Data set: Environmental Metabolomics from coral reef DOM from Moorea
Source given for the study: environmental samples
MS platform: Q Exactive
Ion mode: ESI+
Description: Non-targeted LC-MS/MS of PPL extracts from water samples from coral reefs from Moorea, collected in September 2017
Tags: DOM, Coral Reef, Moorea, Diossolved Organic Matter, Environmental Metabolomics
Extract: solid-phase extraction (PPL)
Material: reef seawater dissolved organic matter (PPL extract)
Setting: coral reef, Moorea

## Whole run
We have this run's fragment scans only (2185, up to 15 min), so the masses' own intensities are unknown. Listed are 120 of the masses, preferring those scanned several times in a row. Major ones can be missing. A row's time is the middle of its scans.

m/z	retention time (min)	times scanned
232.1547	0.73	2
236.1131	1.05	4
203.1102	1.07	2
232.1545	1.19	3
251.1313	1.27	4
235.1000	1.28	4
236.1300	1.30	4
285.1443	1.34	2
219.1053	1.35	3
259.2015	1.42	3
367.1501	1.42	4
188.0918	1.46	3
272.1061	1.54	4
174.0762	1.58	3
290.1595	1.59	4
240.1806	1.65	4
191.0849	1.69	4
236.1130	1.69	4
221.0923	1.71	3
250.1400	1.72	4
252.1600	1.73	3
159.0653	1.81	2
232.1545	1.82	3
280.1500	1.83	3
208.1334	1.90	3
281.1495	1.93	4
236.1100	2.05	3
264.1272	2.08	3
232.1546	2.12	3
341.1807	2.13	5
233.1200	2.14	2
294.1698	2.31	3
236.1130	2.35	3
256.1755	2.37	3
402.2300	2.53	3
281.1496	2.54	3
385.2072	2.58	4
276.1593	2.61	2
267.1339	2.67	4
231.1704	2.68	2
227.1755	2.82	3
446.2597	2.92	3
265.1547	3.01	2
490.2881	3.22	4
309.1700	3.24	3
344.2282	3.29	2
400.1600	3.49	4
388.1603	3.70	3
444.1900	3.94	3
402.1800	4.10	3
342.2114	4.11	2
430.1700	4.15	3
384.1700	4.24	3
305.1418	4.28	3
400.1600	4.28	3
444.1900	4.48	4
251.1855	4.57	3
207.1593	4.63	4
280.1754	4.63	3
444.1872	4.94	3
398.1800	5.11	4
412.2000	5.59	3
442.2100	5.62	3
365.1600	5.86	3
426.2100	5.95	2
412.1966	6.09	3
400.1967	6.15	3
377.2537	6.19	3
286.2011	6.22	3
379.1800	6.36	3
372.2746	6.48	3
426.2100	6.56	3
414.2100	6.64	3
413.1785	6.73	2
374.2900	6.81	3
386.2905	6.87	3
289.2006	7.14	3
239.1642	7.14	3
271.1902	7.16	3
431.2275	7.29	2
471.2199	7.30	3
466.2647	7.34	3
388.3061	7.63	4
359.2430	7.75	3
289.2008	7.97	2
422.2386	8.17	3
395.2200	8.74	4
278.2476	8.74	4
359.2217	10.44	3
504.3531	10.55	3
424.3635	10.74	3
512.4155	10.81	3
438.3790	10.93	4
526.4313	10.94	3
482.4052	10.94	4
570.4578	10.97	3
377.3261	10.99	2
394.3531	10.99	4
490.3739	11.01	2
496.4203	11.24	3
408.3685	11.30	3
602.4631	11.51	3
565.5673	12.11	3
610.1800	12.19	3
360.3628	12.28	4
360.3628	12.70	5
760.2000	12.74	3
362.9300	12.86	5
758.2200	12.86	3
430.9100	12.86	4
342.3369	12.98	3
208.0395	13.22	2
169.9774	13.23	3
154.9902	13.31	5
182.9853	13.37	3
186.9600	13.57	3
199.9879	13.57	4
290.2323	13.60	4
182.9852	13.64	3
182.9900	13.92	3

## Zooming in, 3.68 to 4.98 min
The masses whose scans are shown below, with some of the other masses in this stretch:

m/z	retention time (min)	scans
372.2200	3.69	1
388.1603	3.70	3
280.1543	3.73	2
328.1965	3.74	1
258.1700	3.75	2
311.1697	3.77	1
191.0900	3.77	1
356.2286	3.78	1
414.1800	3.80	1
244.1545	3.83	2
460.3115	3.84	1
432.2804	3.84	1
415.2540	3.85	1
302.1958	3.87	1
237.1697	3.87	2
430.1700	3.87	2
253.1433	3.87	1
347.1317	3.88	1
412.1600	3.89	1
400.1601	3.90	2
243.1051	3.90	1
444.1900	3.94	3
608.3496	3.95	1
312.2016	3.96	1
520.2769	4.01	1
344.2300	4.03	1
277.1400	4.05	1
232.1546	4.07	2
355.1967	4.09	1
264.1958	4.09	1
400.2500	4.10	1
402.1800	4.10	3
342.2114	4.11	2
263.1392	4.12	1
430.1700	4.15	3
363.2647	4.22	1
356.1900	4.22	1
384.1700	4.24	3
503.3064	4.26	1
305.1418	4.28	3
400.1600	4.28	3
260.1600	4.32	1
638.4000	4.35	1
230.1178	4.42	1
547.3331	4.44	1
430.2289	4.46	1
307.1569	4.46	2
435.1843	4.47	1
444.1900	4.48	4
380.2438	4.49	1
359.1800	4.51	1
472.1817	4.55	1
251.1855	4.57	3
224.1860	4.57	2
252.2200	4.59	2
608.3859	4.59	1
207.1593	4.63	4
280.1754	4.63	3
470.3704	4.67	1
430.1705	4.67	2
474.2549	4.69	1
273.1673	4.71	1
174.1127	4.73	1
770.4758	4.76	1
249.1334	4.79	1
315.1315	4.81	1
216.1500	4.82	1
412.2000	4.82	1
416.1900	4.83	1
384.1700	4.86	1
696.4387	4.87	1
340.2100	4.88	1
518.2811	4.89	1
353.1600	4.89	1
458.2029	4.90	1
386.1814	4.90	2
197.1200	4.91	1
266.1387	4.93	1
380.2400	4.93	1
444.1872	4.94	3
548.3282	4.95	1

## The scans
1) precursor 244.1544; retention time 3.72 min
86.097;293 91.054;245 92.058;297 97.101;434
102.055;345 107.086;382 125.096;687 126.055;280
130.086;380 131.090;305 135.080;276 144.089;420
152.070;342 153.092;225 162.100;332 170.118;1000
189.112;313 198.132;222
Ion formula C12H22NO4+; adduct and structure open. Confidence 0.98.
Peaks: m/z 189.112 C9H17O4+ (C3H5N lost); m/z 170.118 C9H16NO2+ (C3H6O2 lost); m/z 153.092 C9H13O2+ (C3H9NO2 lost); m/z 135.080 C9H11O+; m/z 130.086 C6H12NO2+; m/z 126.055 C6H8NO2+; m/z 125.096 C8H13O+; m/z 107.086 C8H11+; m/z 102.055 C4H8NO2+; m/z 97.101 C7H13+; m/z 91.054 C7H7+; m/z 86.097 C5H12N+

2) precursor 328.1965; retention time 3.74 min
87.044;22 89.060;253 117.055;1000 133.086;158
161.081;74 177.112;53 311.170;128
Likely COC(=O)COCCOCCOCCOCCOCCO (C13H26O8, [M+NH4]+). Confidence 0.73. Likely class: Carboxylic acids and derivatives.
Peaks: m/z 311.170 C13H27O8+ (NH3 lost); m/z 177.112 C8H17O4+ (*CCOCCOCCOCCO); m/z 161.081 C7H13O4+; m/z 133.086 C6H13O3+ (*CCOCCOCCO); m/z 117.055 C5H9O3+; m/z 89.060 C4H9O2+ (*CCOCCO)
Possible structures for C13H26O8 [M+NH4]+ (probability): COC(=O)COCCOCCOCCOCCOCCO (73%); other (27%)

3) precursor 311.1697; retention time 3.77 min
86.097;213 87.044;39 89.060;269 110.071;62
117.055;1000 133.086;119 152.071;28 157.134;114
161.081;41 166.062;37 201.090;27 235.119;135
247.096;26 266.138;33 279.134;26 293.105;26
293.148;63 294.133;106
Appears at about the same time as scan 2, and the two masses fit one molecule, C13H26O8, as [M+NH4]+ there and [M+H]+ here. From this scan alone: By mass alone: 157.134 C8H17N2O+, 133.086 C6H13O3+, 117.055 C5H9O3+, 110.071 C5H8N3+, 89.060 C4H9O2+, 86.097 C5H12N+.

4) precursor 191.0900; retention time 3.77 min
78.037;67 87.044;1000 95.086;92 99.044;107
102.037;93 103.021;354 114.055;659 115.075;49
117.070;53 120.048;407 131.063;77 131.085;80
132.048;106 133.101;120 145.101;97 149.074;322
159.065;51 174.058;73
By mass alone: 145.101 C11H13+, 133.101 C10H13+, 131.085 C10H11+, 117.070 C9H9+, 114.055 C5H8NO2+, 99.044 C5H7O2+, 87.044 C4H7O2+.

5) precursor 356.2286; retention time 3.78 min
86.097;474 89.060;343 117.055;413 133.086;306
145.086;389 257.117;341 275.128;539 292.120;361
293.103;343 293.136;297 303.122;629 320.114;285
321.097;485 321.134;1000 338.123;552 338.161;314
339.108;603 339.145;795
By mass alone: 145.086 C7H13O3+, 133.086 C6H13O3+, 117.055 C5H9O3+, 89.060 C4H9O2+, 86.097 C5H12N+.

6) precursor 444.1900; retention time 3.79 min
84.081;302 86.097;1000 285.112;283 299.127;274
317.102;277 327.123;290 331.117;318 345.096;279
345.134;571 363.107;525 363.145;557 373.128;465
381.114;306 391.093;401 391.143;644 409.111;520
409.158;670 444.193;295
By mass alone: 86.097 C5H12N+, 84.081 C5H10N+.

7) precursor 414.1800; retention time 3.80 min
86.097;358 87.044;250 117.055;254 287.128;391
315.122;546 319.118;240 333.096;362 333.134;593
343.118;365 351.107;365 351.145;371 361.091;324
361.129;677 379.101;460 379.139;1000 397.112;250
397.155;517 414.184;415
Reads as metal adduct ion. Confidence 0.75.

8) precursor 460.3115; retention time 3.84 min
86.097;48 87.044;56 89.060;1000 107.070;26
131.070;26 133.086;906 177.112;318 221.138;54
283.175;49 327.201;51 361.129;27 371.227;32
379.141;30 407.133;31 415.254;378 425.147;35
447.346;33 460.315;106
Tentatively PEG-10EO, CCOCCOCCOCCOCCOCCOCCOCCOCCOCCO (C20H42O10, [M+NH4]+). Confidence 0.53. Likely class: Organooxygen compounds.
Peaks: m/z 460.315 C20H46NO10+ (precursor); m/z 415.254 C18H39O10+ (C2H7N lost); m/z 327.201 C14H31O8+; m/z 283.175 C12H27O7+; m/z 221.138 C10H21O5+; m/z 177.112 C8H17O4+; m/z 133.086 C6H13O3+; m/z 89.060 C4H9O2+; m/z 87.044 C4H7O2+
Possible structures for C20H42O10 [M+NH4]+ (probability): PEG-10EO, CCOCCOCCOCCOCCOCCOCCOCCOCCOCCO (53%); other (47%)

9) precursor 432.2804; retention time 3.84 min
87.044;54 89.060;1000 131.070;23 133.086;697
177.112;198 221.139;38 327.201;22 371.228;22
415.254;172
Likely Nonaethylene glycol, OCCOCCOCCOCCOCCOCCOCCOCCOCCO (C18H38O10, [M+NH4]+). Confidence 0.88. Likely class: Organooxygen compounds.
Peaks: m/z 415.254 C18H39O10+ (NH3 lost); m/z 177.112 C8H17O4+ (*CCOCCOCCOCCO); m/z 133.086 C6H13O3+ (*CCOCCOCCO); m/z 89.060 C4H9O2+ (*CCOCCO); m/z 87.044 C4H7O2+
Possible structures for C18H38O10 [M+NH4]+ (probability): Nonaethylene glycol, OCCOCCOCCOCCOCCOCCOCCOCCOCCO (88%); other (12%)

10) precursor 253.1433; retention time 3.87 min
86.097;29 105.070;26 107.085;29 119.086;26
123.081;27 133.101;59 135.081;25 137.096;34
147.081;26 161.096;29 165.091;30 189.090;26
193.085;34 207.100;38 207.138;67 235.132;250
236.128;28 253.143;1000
Precursor loses H2O to 235.132, CH2O2 to 207.138, C6H10O4 to 107.085. By mass alone: 165.091 C10H13O2+, 137.096 C9H13O+, 135.081 C9H11O+, 133.101 C10H13+, 123.081 C8H11O+, 119.086 C9H11+, 107.085 C8H11+, 105.070 C8H9+, 86.097 C5H12N+.

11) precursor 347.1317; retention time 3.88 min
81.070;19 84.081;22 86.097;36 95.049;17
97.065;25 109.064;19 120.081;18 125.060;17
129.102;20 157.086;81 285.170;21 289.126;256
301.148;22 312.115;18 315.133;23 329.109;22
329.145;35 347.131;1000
By mass alone: 157.086 C8H13O3+, 129.102 C6H13N2O+, 125.060 C7H9O2+, 120.081 C8H10N+, 97.065 C6H9O+, 95.049 C6H7O+, 86.097 C5H12N+, 84.081 C5H10N+, 81.070 C6H9+.

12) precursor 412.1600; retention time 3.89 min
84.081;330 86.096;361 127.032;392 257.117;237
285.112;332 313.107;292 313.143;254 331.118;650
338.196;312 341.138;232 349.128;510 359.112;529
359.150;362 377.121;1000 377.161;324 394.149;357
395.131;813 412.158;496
Ion formula C19H26NO9+; adduct and structure open. Confidence 0.99.
Peaks: m/z 412.158 C19H26NO9+ (precursor); m/z 394.149 C19H24NO8+ (H2O lost); m/z 359.112 C19H19O7+ (2 H2O + NH3 lost); m/z 349.128 C18H21O7+ (CH5NO2 lost); m/z 331.118 C18H19O6+; m/z 313.107 C18H17O5+; m/z 285.112 C17H17O4+; m/z 257.117 C16H17O3+

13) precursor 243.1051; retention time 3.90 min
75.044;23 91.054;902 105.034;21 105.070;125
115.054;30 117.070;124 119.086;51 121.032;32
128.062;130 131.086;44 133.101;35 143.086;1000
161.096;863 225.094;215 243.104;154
Likely formula C12H18O3S ([M+H]+, ion C12H19O3S+). Confidence 0.87. Likely class: Benzene and substituted derivatives.
Peaks: m/z 243.104 C12H19O3S+ (precursor); m/z 225.094 C12H17O2S+ (H2O lost); m/z 161.096 C11H13O+; m/z 143.086 C11H11+; m/z 131.086 C10H11+; m/z 128.062 C10H8+•; m/z 119.086 C9H11+; m/z 117.070 C9H9+; m/z 105.070 C8H9+; m/z 91.054 C7H7+

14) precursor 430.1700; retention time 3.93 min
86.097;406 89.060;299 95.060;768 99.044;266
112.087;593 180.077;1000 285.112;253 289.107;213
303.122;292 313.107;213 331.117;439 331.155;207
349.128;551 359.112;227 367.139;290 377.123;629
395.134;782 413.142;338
Ion formula C19H28NO10+; adduct and structure open. A better scan would help confirm this. Confidence 0.94.
Peaks: m/z 395.134 C19H23O9+ (H2O + NH3 lost); m/z 377.123 C19H21O8+ (2 H2O + NH3 lost); m/z 367.139 C18H23O8+ (CH5NO2 lost); m/z 359.112 C19H19O7+; m/z 349.128 C18H21O7+; m/z 331.117 C18H19O6+; m/z 313.107 C18H17O5+; m/z 303.122 C17H19O5+; m/z 289.107 C16H17O5+; m/z 285.112 C17H17O4+; m/z 99.044 C5H7O2+; m/z 89.060 C4H9O2+

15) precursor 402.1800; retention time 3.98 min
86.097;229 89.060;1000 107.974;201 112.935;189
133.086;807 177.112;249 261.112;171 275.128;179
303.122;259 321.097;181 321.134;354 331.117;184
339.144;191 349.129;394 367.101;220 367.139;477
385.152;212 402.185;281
Probably not a sample metabolite as such: calcium adduct ion, CaC17H32NO7+. A better scan would help confirm this. Confidence 0.84.

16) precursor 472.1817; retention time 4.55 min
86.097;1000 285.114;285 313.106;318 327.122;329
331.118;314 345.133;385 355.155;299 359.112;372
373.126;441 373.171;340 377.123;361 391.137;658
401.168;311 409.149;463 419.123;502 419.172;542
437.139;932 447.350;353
Ion formula C21H30NO11+; adduct and structure open. Confidence 1.00.
Peaks: m/z 409.149 C20H25O9+ (CH5NO2 lost); m/z 401.168 C18H27NO9+•; m/z 377.123 C19H21O8+; m/z 359.112 C19H19O7+; m/z 345.133 C19H21O6+; m/z 331.118 C18H19O6+; m/z 327.122 C19H19O5+; m/z 313.106 C18H17O5+

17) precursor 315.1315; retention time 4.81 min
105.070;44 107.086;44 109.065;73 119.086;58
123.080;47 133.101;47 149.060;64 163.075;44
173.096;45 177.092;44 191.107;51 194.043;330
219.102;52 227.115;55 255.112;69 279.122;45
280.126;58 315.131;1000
Best ion formula, uncertain: C15H20N2NaO4+. This ion alone may not settle the call. Confidence 0.89.
Peaks: m/z 315.131 C15H20N2NaO4+ (precursor); m/z 255.112 C15H15N2O2+; m/z 227.115 C12H16N2NaO+ (C3H4O3 lost); m/z 219.102 C13H15O3+ (C2H5N2NaO lost); m/z 194.043 C7H9NNaO4+; m/z 191.107 C12H15O2+; m/z 177.092 C11H13O2+; m/z 173.096 C12H13O+; m/z 163.075 C10H11O2+; m/z 149.060 C9H9O2+; m/z 133.101 C10H13+; m/z 123.080 C8H11O+; m/z 119.086 C9H11+; m/z 109.065 C7H9O+; m/z 107.086 C8H11+; m/z 105.070 C8H9+

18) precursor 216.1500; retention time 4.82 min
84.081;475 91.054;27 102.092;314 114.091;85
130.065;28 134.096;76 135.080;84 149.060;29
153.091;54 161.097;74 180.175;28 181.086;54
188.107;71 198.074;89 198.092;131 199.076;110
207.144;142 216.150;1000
By mass alone: 134.096 C9H12N+, 130.065 C9H8N+, 91.054 C7H7+, 84.081 C5H10N+.

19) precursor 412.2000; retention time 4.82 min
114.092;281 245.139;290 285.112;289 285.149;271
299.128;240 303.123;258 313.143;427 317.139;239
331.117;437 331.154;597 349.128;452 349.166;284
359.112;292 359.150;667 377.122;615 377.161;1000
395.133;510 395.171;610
By mass alone: 114.092 C6H12NO+.

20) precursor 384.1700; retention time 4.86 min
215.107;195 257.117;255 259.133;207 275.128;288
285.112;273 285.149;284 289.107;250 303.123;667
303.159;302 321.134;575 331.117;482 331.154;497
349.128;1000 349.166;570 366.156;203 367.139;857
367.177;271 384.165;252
Reads as metal adduct ion. Confidence 0.78.

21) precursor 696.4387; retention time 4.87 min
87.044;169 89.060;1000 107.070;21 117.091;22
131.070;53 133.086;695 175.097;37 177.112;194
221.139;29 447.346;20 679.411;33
Likely HO-PEG15-OH, OCCOCCOCCOCCOCCOCCOCCOCCOCCOCCOCCOCCOCCOCCOCCO (C30H62O16, [M+NH4]+). Confidence 0.89. Likely class: Organooxygen compounds.
Peaks: m/z 177.112 C8H17O4+ (*CCOCCOCCOCCO); m/z 133.086 C6H13O3+ (*CCOCCOCCO); m/z 131.070 C6H11O3+; m/z 89.060 C4H9O2+ (*CCOCCO); m/z 87.044 C4H7O2+
Possible structures for C30H62O16 [M+NH4]+ (probability): HO-PEG15-OH, OCCOCCOCCOCCOCCOCCOCCOCCOCCOCCOCCOCCOCCOCCOCCO (89%); other (11%)

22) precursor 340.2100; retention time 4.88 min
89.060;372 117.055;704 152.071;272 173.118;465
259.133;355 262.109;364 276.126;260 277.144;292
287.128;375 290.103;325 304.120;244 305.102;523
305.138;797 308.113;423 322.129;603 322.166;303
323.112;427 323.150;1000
By mass alone: 173.118 C9H17O3+, 152.071 C8H10NO2+, 117.055 C5H9O3+, 89.060 C4H9O2+.

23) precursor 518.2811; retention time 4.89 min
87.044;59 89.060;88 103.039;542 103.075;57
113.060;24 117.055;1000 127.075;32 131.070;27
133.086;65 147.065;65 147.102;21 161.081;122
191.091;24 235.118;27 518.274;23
Tentatively COC(=O)COCCOCCOCCOCCOCCOCCOCCOCCOCC(=O)O (C21H40O13, [M+NH4]+). Confidence 0.67. Likely class: Carboxylic acids and derivatives.
Peaks: m/z 161.081 C7H13O4+; m/z 147.065 C6H11O4+; m/z 133.086 C6H13O3+; m/z 117.055 C5H9O3+; m/z 103.075 C5H11O2+; m/z 103.039 C4H7O3+; m/z 89.060 C4H9O2+; m/z 87.044 C4H7O2+
Possible structures for C21H40O13 [M+NH4]+ (probability): COC(=O)COCCOCCOCCOCCOCCOCCOCCOCCOCC(=O)O (67%); other (33%)

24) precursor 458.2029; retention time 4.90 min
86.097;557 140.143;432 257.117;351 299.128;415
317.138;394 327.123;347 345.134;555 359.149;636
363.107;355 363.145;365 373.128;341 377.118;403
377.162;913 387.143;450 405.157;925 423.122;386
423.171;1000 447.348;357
Ion formula C21H32NO10+; adduct and structure open. Confidence 0.99.
Peaks: m/z 387.143 C21H23O7+; m/z 373.128 C20H21O7+; m/z 363.145 C19H23O7+; m/z 363.107 C18H19O8+; m/z 359.149 C20H23O6+; m/z 345.134 C19H21O6+; m/z 327.123 C19H19O5+; m/z 317.138 C18H21O5+; m/z 299.128 C18H19O4+

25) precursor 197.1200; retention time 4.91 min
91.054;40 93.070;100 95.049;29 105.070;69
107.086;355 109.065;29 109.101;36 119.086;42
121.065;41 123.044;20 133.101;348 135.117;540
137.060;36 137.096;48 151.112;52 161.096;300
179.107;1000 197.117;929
Likely formula C11H16O3 ([M+H]+, ion C11H17O3+). Confidence 0.86.
Peaks: m/z 197.117 C11H17O3+ (precursor); m/z 179.107 C11H15O2+ (H2O lost); m/z 161.096 C11H13O+ (2 H2O lost); m/z 151.112 C10H15O+ (CH2O2 lost); m/z 137.096 C9H13O+ (C2H4O2 lost); m/z 135.117 C10H15+ (CH2O3 lost); m/z 133.101 C10H13+ (CH2O2 + H2O lost); m/z 121.065 C8H9O+ (C3H8O2 lost); m/z 119.086 C9H11+ (C2H6O3 lost); m/z 107.086 C8H11+ (C3H6O3 lost); m/z 105.070 C8H9+ (C3H8O3 lost); m/z 93.070 C7H9+; m/z 91.054 C7H7+
Possible structures for C11H16O3 [M+H]+ (probability): Loliolide, CC1(C)CC(O)CC2(C)OC(=O)C=C12 (29%); other (71%)

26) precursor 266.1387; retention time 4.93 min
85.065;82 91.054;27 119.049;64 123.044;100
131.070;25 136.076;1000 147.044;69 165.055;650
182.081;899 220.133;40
Ion formula C14H20NO4+; adduct and structure open. Confidence 1.00.
Peaks: m/z 182.081 C9H12NO3+ (C5H8O lost); m/z 165.055 C9H9O3+; m/z 147.044 C9H7O2+; m/z 136.076 C8H10NO+; m/z 123.044 C7H7O2+; m/z 119.049 C8H7O+; m/z 85.065 C5H9O+

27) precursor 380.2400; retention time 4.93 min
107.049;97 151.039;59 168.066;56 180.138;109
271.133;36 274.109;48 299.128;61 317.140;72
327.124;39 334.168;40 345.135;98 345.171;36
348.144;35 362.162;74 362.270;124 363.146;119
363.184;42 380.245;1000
By mass alone: 168.066 C8H10NO3+, 107.049 C7H7O+.

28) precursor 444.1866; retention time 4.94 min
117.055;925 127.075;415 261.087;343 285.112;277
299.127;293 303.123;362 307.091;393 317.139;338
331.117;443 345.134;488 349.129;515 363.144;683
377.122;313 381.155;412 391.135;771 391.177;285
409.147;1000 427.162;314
Ion formula C20H30NO10+; adduct and structure open. Confidence 1.00.
Peaks: m/z 381.155 C19H25O8+ (CH5NO2 lost); m/z 377.122 C19H21O8+; m/z 363.144 C19H23O7+; m/z 349.129 C18H21O7+; m/z 345.134 C19H21O6+; m/z 331.117 C18H19O6+; m/z 317.139 C18H21O5+; m/z 307.091 C11H17NO9+•; m/z 303.123 C17H19O5+; m/z 299.127 C18H19O4+; m/z 285.112 C17H17O4+; m/z 127.075 C7H11O2+; m/z 117.055 C5H9O3+

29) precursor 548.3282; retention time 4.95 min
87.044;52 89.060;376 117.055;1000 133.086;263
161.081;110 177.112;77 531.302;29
Likely COC(=O)COCCOCCOCCOCCOCCOCCOCCOCCOCCOCCO (C23H46O13, [M+NH4]+). Confidence 0.73. Likely class: Carboxylic acids and derivatives.
Peaks: m/z 177.112 C8H17O4+ (*CCOCCOCCOCCO); m/z 161.081 C7H13O4+; m/z 133.086 C6H13O3+ (*CCOCCOCCO); m/z 117.055 C5H9O3+; m/z 89.060 C4H9O2+ (*CCOCCO); m/z 87.044 C4H7O2+
Possible structures for C23H46O13 [M+NH4]+ (probability): COC(=O)COCCOCCOCCOCCOCCOCCOCCOCCOCCOCCO (73%); O=C(O)CCOCCOCCOCCOCCOCCOCCOCCOCCOCCOCCO (4%); other (23%)

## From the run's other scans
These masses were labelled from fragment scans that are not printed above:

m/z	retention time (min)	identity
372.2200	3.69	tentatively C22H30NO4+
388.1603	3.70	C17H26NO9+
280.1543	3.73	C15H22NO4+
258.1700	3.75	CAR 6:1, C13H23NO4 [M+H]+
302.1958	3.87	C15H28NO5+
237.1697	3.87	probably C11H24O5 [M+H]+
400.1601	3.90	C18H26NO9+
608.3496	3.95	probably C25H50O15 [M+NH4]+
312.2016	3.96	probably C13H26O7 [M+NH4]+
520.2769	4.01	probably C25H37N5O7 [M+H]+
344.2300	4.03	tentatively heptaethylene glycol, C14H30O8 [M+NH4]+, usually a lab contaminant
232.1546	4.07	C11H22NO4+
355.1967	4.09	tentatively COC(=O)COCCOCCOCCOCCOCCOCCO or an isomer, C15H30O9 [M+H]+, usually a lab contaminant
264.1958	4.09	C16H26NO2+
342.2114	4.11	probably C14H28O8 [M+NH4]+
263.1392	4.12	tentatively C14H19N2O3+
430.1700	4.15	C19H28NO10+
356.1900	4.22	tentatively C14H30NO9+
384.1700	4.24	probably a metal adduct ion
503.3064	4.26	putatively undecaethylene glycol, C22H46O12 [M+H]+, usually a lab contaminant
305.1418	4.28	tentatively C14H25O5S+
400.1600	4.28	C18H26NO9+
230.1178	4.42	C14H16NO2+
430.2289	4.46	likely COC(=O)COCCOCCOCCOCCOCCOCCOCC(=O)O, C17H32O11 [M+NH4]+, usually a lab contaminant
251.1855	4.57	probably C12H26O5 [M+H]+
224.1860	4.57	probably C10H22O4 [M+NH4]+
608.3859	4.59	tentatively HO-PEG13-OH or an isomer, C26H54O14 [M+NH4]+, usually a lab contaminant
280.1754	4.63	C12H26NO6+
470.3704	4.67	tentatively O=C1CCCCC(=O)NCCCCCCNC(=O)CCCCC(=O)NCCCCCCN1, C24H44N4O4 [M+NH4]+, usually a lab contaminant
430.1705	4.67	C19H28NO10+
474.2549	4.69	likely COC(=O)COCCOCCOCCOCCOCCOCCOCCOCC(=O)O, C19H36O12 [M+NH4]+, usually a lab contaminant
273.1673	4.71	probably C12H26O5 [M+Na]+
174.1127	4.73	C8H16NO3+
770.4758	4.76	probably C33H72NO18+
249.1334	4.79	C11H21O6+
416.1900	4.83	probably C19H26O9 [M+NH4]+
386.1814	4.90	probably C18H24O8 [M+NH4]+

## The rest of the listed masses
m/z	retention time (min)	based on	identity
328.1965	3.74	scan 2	likely COC(=O)COCCOCCOCCOCCOCCO, C13H26O8 [M+NH4]+, usually a lab contaminant
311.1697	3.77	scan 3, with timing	probably [M+H]+ of the molecule that gives 328.1965 (likely COC(=O)COCCOCCOCCOCCOCCO), usually a lab contaminant
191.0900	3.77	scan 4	unlabelled
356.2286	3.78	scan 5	unlabelled
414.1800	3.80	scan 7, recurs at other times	probably a metal adduct ion (perhaps background, or a peak's tail)
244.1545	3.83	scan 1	C12H22NO4+
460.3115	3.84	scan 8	tentatively PEG-10EO, C20H42O10 [M+NH4]+, usually a lab contaminant
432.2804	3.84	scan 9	likely Nonaethylene glycol, C18H38O10 [M+NH4]+, usually a lab contaminant
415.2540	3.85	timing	probably [M+H]+ of the molecule that gives 432.2804 (likely Nonaethylene glycol), usually a lab contaminant
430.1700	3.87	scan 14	probably C19H28NO10+
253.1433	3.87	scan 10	unlabelled
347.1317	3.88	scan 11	unlabelled
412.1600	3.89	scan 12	C19H26NO9+
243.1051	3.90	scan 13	probably C12H18O3S [M+H]+
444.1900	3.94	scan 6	unlabelled
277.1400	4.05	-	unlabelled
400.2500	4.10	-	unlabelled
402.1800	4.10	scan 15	probably a calcium adduct ion
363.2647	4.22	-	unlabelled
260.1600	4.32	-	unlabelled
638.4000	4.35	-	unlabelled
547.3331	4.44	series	likely an ethoxylated polymer, in a series with steps of C2H4O
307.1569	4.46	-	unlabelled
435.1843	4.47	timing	probably [M+Na]+ of the molecule that gives 430.2289 (likely COC(=O)COCCOCCOCCOCCOCCOCCOCC(=O)O), usually a lab contaminant
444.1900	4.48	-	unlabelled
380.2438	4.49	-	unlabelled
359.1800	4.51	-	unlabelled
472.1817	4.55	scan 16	C21H30NO11+
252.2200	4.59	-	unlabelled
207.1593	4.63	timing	probably [M+H]+ of the molecule that gives 224.1860 (C10H22O4)
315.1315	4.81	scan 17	tentatively C15H20N2NaO4+
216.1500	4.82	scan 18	unlabelled
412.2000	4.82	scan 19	unlabelled
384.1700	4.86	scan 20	probably a metal adduct ion
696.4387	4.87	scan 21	likely HO-PEG15-OH, C30H62O16 [M+NH4]+, usually a lab contaminant
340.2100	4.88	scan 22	unlabelled
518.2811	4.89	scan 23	tentatively COC(=O)COCCOCCOCCOCCOCCOCCOCCOCCOCC(=O)O, C21H40O13 [M+NH4]+, usually a lab contaminant
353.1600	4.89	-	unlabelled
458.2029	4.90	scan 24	C21H32NO10+
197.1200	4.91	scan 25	probably C11H16O3 [M+H]+
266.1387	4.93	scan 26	C14H20NO4+
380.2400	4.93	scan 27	unlabelled
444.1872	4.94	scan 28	C20H30NO10+
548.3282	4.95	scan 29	likely COC(=O)COCCOCCOCCOCCOCCOCCOCCOCCOCCOCCO, C23H46O13 [M+NH4]+, usually a lab contaminant

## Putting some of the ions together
- At 3.74 min, 2 masses probably come from one molecule, likely COC(=O)COCCOCCOCCOCCOCCO (C13H26O8), usually a lab contaminant: 328.1965 [M+NH4]+ and 311.1697 [M+H]+.
- At 3.84 min, 2 masses probably come from one molecule, likely Nonaethylene glycol (C18H38O10), usually a lab contaminant: 432.2804 [M+NH4]+ and 415.2540 [M+H]+.
- At 4.46 min, 2 masses probably come from one molecule, likely COC(=O)COCCOCCOCCOCCOCCOCCOCC(=O)O (C17H32O11), usually a lab contaminant: 430.2289 [M+NH4]+ and 435.1843 [M+Na]+.
- At 4.57 min, 2 masses probably come from one molecule, C10H22O4: 224.1860 [M+NH4]+ and 207.1593 [M+H]+.